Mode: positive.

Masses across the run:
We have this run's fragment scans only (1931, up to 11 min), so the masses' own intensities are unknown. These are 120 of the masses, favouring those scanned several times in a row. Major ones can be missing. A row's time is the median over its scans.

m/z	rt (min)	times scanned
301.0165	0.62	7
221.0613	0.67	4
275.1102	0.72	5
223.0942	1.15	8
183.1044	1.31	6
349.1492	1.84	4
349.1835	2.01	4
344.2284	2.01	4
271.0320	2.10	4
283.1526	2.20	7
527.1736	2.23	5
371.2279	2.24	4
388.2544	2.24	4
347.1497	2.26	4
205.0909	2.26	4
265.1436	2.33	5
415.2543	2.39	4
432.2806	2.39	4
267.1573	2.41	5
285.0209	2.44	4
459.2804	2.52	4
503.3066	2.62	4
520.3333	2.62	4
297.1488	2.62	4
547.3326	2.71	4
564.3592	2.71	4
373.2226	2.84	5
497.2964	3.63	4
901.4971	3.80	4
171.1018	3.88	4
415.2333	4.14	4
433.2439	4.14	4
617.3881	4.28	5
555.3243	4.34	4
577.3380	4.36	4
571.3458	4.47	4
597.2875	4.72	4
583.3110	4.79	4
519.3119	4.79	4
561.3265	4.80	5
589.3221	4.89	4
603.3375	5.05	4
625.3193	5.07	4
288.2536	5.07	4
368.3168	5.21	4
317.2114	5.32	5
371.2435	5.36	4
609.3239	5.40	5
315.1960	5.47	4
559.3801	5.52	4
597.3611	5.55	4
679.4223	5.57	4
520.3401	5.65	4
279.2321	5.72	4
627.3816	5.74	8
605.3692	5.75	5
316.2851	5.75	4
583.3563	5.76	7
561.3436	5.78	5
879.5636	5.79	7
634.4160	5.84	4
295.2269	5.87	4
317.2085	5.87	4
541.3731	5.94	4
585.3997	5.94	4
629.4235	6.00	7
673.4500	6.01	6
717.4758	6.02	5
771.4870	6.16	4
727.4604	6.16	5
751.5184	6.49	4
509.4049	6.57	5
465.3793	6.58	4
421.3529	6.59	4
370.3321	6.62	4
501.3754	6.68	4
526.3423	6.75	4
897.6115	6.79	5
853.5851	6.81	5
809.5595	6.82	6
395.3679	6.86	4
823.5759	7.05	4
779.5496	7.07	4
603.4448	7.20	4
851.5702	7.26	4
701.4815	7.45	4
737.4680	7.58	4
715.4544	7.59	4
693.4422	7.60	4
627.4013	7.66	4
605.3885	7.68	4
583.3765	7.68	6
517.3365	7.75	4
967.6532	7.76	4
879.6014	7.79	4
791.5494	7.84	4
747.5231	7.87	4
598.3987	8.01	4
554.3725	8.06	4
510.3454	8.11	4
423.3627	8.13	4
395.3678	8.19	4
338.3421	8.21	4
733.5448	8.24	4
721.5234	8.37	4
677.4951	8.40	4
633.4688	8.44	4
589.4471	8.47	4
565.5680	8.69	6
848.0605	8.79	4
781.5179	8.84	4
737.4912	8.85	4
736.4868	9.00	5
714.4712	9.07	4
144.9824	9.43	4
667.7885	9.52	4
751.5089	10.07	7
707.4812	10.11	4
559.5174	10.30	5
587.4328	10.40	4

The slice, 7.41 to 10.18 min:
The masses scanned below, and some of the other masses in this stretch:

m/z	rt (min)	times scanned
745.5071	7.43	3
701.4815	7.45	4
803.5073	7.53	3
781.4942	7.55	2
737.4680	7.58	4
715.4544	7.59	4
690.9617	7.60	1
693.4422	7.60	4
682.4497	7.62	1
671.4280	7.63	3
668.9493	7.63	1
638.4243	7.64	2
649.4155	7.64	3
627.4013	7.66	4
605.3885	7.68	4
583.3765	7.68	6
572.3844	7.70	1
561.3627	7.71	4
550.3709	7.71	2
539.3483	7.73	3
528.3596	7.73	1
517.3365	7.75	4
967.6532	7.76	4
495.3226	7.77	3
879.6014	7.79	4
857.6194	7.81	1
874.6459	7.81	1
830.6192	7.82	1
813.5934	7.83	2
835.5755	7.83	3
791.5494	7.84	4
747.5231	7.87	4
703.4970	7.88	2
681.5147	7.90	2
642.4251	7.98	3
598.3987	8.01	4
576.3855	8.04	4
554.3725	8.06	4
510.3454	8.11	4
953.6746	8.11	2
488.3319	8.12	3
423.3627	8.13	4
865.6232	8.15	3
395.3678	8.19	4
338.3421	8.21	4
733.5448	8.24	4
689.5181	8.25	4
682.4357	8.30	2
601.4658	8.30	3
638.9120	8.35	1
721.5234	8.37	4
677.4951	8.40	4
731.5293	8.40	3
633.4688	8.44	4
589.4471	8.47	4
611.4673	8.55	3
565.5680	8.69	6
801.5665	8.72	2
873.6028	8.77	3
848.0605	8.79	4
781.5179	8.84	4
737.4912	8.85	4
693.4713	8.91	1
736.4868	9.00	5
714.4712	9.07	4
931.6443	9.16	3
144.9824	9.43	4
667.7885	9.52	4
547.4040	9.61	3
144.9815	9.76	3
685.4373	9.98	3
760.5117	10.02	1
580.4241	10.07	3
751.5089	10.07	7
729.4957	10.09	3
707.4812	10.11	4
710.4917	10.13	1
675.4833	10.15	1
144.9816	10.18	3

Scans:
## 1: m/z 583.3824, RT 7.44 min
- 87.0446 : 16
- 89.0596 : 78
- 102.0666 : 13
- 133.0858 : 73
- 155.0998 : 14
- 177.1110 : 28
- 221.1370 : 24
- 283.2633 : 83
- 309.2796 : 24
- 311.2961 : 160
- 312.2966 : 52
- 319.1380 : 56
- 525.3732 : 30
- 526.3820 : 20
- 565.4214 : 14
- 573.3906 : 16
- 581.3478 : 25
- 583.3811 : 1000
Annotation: Best ion formula, uncertain: C30H56NaO9+.
Structure candidates for C30H56O9 [M+Na]+, most likely first: CCCCCCCCC=CCCCCCCCC(=O)OCCOCCOCCOCCOCCOCC(=O)O (in silico), p=0.19; something else, p=0.81
Assigned peaks: m/z 583.3811 C30H56NaO9+ (precursor); m/z 525.3732 C28H54NaO7+; m/z 319.1380 C14H23O8+; m/z 309.2796 C20H37O2+; m/z 283.2633 C18H35O2+; m/z 221.1370 C10H21O5+; m/z 177.1110 C8H17O4+; m/z 133.0858 C6H13O3+; m/z 89.0596 C4H9O2+; m/z 87.0446 C4H7O2+

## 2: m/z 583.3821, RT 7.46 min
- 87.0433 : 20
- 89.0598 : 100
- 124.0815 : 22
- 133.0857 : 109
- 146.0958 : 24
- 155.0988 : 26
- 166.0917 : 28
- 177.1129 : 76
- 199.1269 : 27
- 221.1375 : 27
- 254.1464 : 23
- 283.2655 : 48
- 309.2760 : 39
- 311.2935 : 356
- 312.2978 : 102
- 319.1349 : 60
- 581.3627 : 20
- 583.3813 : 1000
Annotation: Best ion formula, uncertain: C30H56NaO9+.
Structure candidates for C30H56O9 [M+Na]+, most likely first: CCCCCCCCC=CCCCCCCCC(=O)OCCOCCOCCOCCOCCOCC(=O)O (in silico), p=0.19; something else, p=0.81
Assigned peaks: m/z 583.3813 C30H56NaO9+ (precursor); m/z 319.1349 C12H24NaO8+; m/z 311.2935 C20H39O2+; m/z 309.2760 C18H38NaO2+; m/z 221.1375 C10H21O5+; m/z 133.0857 C6H13O3+; m/z 89.0598 C4H9O2+; m/z 87.0433 C4H7O2+

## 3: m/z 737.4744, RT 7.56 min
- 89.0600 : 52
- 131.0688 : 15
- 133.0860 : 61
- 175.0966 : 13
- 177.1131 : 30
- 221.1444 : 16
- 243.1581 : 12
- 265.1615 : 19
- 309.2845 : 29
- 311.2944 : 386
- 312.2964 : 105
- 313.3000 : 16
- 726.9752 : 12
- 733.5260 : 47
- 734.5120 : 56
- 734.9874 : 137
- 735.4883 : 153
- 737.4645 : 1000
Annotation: Small ions: 133.0860 C6H13O3+, 89.0600 C4H9O2+. Often a marker: 133.0860 (polyethylene glycol unit); isomers are possible.

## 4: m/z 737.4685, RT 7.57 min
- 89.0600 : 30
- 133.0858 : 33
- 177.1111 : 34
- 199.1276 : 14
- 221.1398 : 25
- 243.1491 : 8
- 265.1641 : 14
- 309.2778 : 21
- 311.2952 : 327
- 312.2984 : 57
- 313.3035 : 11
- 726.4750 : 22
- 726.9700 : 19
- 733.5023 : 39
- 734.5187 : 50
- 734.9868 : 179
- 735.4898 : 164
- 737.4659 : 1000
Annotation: Small ions: 133.0858 C6H13O3+, 89.0600 C4H9O2+.

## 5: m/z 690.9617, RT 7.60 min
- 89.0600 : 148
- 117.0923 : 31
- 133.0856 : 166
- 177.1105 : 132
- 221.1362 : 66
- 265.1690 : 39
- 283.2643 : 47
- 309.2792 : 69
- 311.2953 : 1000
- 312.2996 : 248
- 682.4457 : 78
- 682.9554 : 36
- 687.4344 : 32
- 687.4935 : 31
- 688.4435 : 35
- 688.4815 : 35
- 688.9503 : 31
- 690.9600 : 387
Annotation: Small ions: 133.0856 C6H13O3+, 89.0600 C4H9O2+. Often a marker: 133.0856 (polyethylene glycol unit); isomers are possible.

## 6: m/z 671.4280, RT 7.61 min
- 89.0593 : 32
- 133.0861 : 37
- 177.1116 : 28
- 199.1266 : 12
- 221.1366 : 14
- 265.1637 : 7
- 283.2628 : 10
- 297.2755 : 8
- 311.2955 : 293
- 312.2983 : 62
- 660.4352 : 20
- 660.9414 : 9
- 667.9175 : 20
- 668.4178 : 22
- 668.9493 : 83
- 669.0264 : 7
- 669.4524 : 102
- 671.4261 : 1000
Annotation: Small ions: 133.0861 C6H13O3+, 89.0593 C4H9O2+.

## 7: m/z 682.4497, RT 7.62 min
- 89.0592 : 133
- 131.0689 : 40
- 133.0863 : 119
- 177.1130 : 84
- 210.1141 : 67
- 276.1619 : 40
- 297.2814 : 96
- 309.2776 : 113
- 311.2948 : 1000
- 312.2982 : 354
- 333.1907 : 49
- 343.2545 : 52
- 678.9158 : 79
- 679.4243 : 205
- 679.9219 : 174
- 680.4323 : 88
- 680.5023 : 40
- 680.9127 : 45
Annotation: Small ions: 133.0863 C6H13O3+, 89.0592 C4H9O2+.

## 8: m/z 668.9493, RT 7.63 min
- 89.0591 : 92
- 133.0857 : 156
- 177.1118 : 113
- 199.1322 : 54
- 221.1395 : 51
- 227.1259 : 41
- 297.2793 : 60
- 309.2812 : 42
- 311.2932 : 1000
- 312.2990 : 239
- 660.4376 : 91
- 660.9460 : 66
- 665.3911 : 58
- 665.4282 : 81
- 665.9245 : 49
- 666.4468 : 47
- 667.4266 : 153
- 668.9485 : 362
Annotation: Small ions: 133.0857 C6H13O3+, 89.0591 C4H9O2+. Often a marker: 133.0857 (polyethylene glycol unit); isomers are possible.

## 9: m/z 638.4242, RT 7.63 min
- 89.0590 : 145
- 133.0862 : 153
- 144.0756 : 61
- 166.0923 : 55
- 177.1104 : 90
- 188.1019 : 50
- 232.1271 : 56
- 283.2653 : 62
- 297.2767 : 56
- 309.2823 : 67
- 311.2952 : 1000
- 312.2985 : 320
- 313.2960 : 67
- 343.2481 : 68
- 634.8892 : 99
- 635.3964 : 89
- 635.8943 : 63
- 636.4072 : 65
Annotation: Small ions: 133.0862 C6H13O3+, 89.0590 C4H9O2+. Often a marker: 133.0862 (polyethylene glycol unit); isomers are possible.

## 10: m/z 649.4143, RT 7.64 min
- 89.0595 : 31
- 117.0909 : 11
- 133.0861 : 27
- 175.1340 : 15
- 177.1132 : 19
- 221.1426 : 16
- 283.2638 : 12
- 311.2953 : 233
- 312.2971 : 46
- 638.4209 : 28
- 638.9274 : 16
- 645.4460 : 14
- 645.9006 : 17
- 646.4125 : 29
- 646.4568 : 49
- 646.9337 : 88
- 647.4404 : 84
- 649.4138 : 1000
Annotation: Small ions: 133.0861 C6H13O3+, 89.0595 C4H9O2+.

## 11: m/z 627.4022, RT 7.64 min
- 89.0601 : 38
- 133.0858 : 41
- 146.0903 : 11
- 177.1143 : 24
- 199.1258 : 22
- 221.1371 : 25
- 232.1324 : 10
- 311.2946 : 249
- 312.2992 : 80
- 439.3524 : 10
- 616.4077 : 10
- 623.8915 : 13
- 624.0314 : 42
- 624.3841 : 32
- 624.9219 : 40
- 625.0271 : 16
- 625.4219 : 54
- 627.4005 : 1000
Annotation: Small ions: 133.0858 C6H13O3+, 89.0601 C4H9O2+. Often a marker: 133.0858 (polyethylene glycol unit), 89.0601 (polyethylene glycol unit); isomers are possible.

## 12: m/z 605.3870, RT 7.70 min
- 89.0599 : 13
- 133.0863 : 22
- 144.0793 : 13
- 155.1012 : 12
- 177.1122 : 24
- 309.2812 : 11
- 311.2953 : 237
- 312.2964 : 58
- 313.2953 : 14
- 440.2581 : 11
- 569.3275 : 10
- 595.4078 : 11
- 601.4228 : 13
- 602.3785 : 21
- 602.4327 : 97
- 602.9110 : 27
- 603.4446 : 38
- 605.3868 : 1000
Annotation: Small ions: 133.0863 C6H13O3+, 89.0599 C4H9O2+.

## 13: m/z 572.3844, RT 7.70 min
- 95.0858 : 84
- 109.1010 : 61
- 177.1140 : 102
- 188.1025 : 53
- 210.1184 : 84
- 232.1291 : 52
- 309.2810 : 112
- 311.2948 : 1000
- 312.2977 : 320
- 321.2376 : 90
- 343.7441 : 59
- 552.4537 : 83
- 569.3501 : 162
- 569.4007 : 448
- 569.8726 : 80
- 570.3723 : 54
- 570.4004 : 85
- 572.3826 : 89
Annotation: Small ions: 109.1010 C8H13+, 95.0858 C7H11+.

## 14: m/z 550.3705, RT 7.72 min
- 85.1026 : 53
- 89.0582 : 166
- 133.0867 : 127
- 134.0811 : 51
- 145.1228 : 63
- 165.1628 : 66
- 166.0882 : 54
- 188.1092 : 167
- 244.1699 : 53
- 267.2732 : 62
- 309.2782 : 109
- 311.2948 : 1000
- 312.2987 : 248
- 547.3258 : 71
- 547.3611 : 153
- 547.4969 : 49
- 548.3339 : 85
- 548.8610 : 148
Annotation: Small ions: 165.1628 C12H21+, 145.1228 C8H17O2+, 134.0811 C5H12NO3+.

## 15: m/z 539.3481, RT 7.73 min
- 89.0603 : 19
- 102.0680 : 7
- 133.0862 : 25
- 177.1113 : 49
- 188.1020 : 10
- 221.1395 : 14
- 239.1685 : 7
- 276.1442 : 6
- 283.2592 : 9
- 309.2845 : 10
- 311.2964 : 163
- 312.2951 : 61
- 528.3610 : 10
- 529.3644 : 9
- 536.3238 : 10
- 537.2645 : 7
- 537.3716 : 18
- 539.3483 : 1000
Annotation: Small ions: 133.0862 C6H13O3+, 89.0603 C4H9O2+. Often a marker: 133.0862 (polyethylene glycol unit); isomers are possible.

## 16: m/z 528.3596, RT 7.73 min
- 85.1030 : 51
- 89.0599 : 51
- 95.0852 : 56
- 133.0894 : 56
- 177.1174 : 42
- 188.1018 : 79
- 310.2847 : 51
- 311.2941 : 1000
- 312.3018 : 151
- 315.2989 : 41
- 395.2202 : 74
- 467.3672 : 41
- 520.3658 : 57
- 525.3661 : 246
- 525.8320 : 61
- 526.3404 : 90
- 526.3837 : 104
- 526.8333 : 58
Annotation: Small ions: 95.0852 C7H11+, 89.0599 C4H9O2+.

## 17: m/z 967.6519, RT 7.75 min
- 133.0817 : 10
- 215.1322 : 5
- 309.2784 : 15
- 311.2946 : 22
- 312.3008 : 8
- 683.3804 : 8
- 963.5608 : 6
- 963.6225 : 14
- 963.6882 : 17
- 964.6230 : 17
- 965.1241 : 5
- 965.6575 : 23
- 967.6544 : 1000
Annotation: Best ion formula, uncertain: C48H96NaO17+. This ion alone may not settle the call.

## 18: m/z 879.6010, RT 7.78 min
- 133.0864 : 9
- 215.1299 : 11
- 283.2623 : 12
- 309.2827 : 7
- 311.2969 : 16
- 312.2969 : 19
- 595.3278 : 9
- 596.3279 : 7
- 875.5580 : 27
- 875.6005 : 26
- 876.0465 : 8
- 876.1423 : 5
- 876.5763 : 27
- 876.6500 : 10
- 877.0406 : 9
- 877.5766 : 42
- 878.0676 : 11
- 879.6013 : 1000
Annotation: Best ion formula, uncertain: C44H88NaO15+. This ion alone may not settle the call.

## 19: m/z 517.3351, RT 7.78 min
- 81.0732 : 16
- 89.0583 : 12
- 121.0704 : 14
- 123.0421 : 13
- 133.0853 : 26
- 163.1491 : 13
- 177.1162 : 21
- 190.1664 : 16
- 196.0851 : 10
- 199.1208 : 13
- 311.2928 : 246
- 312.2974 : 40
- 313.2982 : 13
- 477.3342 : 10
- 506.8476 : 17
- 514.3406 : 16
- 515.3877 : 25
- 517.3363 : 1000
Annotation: Best ion formula, uncertain: C27H49O9+. This scan alone may not settle the call.
Assigned peaks: m/z 517.3363 C27H49O9+ (precursor); m/z 311.2928 C20H39O2+; m/z 133.0853 C6H13O3+

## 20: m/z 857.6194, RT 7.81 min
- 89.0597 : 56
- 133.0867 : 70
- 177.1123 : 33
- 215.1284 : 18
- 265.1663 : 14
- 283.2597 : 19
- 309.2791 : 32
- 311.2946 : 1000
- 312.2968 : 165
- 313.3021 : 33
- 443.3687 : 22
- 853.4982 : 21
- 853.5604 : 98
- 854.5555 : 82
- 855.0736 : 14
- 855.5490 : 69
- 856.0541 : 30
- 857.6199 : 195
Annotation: Best ion formula, uncertain: C44H89O15+. This ion alone may not settle the call.
Assigned peaks: m/z 857.6199 C44H89O15+ (precursor); m/z 311.2946 C20H39O2+; m/z 89.0597 C4H9O2+

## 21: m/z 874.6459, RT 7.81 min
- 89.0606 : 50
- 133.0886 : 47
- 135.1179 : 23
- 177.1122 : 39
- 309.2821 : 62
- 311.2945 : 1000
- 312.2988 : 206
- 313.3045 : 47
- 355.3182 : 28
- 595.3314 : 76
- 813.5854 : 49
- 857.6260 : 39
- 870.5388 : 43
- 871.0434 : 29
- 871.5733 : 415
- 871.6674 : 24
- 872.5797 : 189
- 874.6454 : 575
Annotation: Ion C44H92NO15+, likely [M+NH4]+ of C44H88O15; structure open. This scan alone may not settle the call.
Structure candidates for C44H88O15 [M+NH4]+, most likely first: CCCCCCCCCCCCCCCCCC(=O)OCCOCCOCCOCCOCCOCCOCCOCCOCCOCCOCCOCCOCCO (in silico), p=0.17; something else, p=0.83
Assigned peaks: m/z 874.6454 C44H92NO15+ (precursor); m/z 311.2945 C20H39O2+

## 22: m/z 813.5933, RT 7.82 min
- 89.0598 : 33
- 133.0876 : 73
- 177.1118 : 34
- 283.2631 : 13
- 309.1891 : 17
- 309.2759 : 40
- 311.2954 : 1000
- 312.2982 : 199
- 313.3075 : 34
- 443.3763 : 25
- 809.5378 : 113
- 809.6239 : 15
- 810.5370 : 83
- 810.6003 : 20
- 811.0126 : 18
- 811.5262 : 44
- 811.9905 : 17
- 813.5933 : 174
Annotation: Best ion formula, uncertain: C42H85O14+. This scan alone may not settle the call.

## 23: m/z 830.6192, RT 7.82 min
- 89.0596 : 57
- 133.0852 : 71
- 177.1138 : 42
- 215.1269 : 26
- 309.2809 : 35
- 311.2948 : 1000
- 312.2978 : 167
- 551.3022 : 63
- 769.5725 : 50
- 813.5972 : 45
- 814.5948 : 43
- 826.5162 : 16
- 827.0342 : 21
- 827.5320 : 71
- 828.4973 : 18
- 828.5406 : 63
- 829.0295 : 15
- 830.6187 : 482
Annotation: [M+NH4]+ of C42H84O14; a weak lead is CCCCCCCCCCCCCCCCCC(=O)OCCOCCOCCOCCOCCOCCOCCOCCOCCOCCOCCOCCO or something close to it.
Assigned peaks: m/z 830.6187 C42H88NO14+ (precursor); m/z 311.2948 C20H39O2+; m/z 133.0852 C6H13O3+; m/z 89.0596 C4H9O2+

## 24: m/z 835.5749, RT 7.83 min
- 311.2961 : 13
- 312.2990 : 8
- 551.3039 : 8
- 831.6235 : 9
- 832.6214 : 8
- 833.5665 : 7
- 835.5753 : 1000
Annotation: Appears at about the same time as scan 23, and the two masses fit one molecule, C42H84O14, as [M+NH4]+ there and [M+Na]+ here. That would make the ion C42H84NaO14+.

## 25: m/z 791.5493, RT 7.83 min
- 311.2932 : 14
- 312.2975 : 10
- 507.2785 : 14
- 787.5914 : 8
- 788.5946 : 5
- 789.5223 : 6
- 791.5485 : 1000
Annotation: Best ion formula, uncertain: C40H80NaO13+. This ion alone may not settle the call.

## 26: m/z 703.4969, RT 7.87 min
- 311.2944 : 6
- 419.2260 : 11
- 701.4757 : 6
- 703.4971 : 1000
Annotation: Ion C36H72NaO11+, likely [M+Na]+ of C36H72O11; structure open.
Structure candidates for C36H72O11 [M+Na]+, most likely first: CCCCCCCCCCCCCCCCCC(=O)OCCOCCOCCOCCOCCOCCOCCOCCOCCO, p=0.48; something else, p=0.52
Assigned peaks: m/z 703.4971 C36H72NaO11+ (precursor); m/z 419.2260 C18H36NaO9+; m/z 311.2944 C20H39O2+

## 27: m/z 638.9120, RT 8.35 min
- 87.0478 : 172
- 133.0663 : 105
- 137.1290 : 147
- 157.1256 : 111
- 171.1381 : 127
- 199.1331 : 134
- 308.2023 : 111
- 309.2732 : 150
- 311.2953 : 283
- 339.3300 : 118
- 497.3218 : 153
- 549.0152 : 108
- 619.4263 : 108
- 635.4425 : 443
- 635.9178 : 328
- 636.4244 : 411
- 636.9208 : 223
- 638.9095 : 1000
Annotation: Small ions: 171.1381 C10H19O2+.

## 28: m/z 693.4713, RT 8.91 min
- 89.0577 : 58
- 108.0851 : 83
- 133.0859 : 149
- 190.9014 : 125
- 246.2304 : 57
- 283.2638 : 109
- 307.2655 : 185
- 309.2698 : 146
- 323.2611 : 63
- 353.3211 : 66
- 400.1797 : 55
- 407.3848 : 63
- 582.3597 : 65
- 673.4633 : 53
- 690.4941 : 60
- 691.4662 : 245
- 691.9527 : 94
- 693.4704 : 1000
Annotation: Mass differences fit HF to 673.4633. Small ions: 133.0859 C6H13O3+. Often a marker: 133.0859 (polyethylene glycol unit); isomers are possible.

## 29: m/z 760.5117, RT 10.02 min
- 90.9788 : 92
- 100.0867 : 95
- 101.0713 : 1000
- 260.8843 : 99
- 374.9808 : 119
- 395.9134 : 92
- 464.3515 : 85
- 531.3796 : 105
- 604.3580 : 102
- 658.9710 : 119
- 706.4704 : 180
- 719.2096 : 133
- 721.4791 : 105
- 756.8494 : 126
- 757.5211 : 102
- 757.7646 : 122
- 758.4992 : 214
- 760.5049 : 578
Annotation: Small ions: 101.0713 C4H9N2O+, 100.0867 C4H10N3+.

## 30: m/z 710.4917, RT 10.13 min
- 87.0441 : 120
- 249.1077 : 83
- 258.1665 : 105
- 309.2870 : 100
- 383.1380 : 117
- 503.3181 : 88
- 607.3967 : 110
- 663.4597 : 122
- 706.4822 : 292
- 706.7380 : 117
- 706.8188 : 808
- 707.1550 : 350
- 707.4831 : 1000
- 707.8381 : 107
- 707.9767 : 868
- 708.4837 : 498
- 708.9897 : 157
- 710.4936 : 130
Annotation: Small ions: 87.0441 C4H7O2+.

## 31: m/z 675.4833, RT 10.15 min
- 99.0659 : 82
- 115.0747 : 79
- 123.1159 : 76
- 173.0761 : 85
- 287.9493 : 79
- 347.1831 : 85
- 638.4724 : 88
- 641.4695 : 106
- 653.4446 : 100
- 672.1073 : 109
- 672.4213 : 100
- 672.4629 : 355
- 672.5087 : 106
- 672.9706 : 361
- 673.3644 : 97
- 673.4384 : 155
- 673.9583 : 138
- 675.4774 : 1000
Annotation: Small ions: 123.1159 C9H15+, 99.0659 C3H7N4+.

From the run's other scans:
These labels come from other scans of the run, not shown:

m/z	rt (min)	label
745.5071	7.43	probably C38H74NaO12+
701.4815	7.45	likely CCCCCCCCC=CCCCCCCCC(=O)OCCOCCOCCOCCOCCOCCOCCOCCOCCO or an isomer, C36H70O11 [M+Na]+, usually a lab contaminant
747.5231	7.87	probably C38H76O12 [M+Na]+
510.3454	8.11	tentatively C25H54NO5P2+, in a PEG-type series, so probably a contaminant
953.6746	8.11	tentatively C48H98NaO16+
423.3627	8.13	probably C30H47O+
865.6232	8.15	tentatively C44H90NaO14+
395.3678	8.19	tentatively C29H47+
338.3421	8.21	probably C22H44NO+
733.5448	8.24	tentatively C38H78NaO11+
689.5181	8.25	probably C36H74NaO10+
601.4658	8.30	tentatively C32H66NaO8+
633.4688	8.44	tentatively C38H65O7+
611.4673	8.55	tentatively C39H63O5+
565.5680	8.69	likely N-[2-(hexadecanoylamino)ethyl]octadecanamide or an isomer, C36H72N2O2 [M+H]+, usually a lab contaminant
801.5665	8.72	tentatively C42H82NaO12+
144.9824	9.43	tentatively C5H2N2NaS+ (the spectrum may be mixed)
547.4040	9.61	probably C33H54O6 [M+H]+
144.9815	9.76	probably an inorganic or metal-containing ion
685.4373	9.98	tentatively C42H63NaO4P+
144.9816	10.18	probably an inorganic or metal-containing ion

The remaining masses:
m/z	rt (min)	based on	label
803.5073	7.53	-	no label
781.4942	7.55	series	likely a PEG-type polymer or detergent, in a series with steps of C2H4O
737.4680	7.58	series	likely a PEG-type polymer or detergent, in a series with steps of C2H4O
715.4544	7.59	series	likely a PEG-type polymer or detergent, in a series with steps of C2H4O
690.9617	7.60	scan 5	no label
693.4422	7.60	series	likely a PEG-type polymer or detergent, in a series with steps of C2H4O
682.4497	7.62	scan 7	no label
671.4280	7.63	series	likely a PEG-type polymer or detergent, in a series with steps of C2H4O
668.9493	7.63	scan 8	no label
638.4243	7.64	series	likely a PEG-type polymer or detergent, in a series with steps of C2H4O
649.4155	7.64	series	likely a PEG-type polymer or detergent, in a series with steps of C2H4O
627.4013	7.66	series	likely a PEG-type polymer or detergent, in a series with steps of C2H4O
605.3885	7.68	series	likely a PEG-type polymer or detergent, in a series with steps of C2H4O
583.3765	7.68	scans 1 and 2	tentatively C30H56NaO9+, in a PEG-type series, so probably a contaminant
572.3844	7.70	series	likely a PEG-type polymer or detergent, in a series with steps of C2H4O
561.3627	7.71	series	likely a PEG-type polymer or detergent, in a series with steps of C2H4O
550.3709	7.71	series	likely a PEG-type polymer or detergent, in a series with steps of C2H4O
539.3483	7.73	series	likely a PEG-type polymer or detergent, in a series with steps of C2H4O
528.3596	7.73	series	likely a PEG-type polymer or detergent, in a series with steps of C2H4O
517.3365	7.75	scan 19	tentatively C27H49O9+, in a PEG-type series, so probably a contaminant
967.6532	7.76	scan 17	tentatively C48H96NaO17+
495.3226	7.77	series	likely a PEG-type polymer or detergent, in a series with steps of C2H4O
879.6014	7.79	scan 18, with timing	probably [M+Na]+ of the molecule that gives 874.6459 (C44H88O15)
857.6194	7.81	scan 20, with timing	probably [M+H]+ of the molecule that gives 874.6459 (C44H88O15)
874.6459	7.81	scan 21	probably C44H88O15 [M+NH4]+
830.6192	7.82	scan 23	tentatively CCCCCCCCCCCCCCCCCC(=O)OCCOCCOCCOCCOCCOCCOCCOCCOCCOCCOCCOCCO or an isomer, C42H84O14 [M+NH4]+, usually a lab contaminant
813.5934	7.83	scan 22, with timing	probably [M+H]+ of the molecule that gives 830.6192 (C42H84O14), usually a lab contaminant
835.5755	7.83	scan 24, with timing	probably [M+Na]+ of the molecule that gives 830.6192 (C42H84O14), usually a lab contaminant
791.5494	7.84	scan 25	tentatively C40H80NaO13+
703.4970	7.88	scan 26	probably C36H72O11 [M+Na]+
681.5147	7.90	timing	probably [M+H]+ of the molecule that gives 703.4970 (C36H72O11)
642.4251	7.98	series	likely a PEG-type polymer or detergent, in a series with steps of C2H4O
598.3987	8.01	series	likely a PEG-type polymer or detergent, in a series with steps of C2H4O
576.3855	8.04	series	likely a PEG-type polymer or detergent, in a series with steps of C2H4O
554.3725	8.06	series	likely a PEG-type polymer or detergent, in a series with steps of C2H4O
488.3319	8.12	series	likely a PEG-type polymer or detergent, in a series with steps of C2H4O
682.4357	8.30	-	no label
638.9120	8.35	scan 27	no label
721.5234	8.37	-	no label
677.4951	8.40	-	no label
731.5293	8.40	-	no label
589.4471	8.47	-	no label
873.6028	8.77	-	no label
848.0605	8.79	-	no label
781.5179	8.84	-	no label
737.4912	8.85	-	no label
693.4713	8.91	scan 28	no label
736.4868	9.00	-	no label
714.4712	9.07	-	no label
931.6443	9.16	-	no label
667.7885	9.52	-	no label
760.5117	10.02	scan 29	no label
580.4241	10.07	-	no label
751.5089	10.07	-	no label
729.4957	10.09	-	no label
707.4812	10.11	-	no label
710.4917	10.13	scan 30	no label
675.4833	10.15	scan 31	no label

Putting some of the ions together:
- At 7.81 min, 3 masses probably come from one molecule, C44H88O15: 874.6459 [M+NH4]+, 857.6194 [M+H]+ and 879.6014 [M+Na]+.
- At 7.82 min, 3 masses probably come from one molecule, tentatively CCCCCCCCCCCCCCCCCC(=O)OCCOCCOCCOCCOCCOCCOCCOCCOCCOCCOCCOCCO or an isomer (C42H84O14), usually a lab contaminant: 830.6192 [M+NH4]+, 813.5934 [M+H]+ and 835.5755 [M+Na]+.
- At 7.88 min, 2 masses probably come from one molecule, C36H72O11: 703.4970 [M+Na]+ and 681.5147 [M+H]+.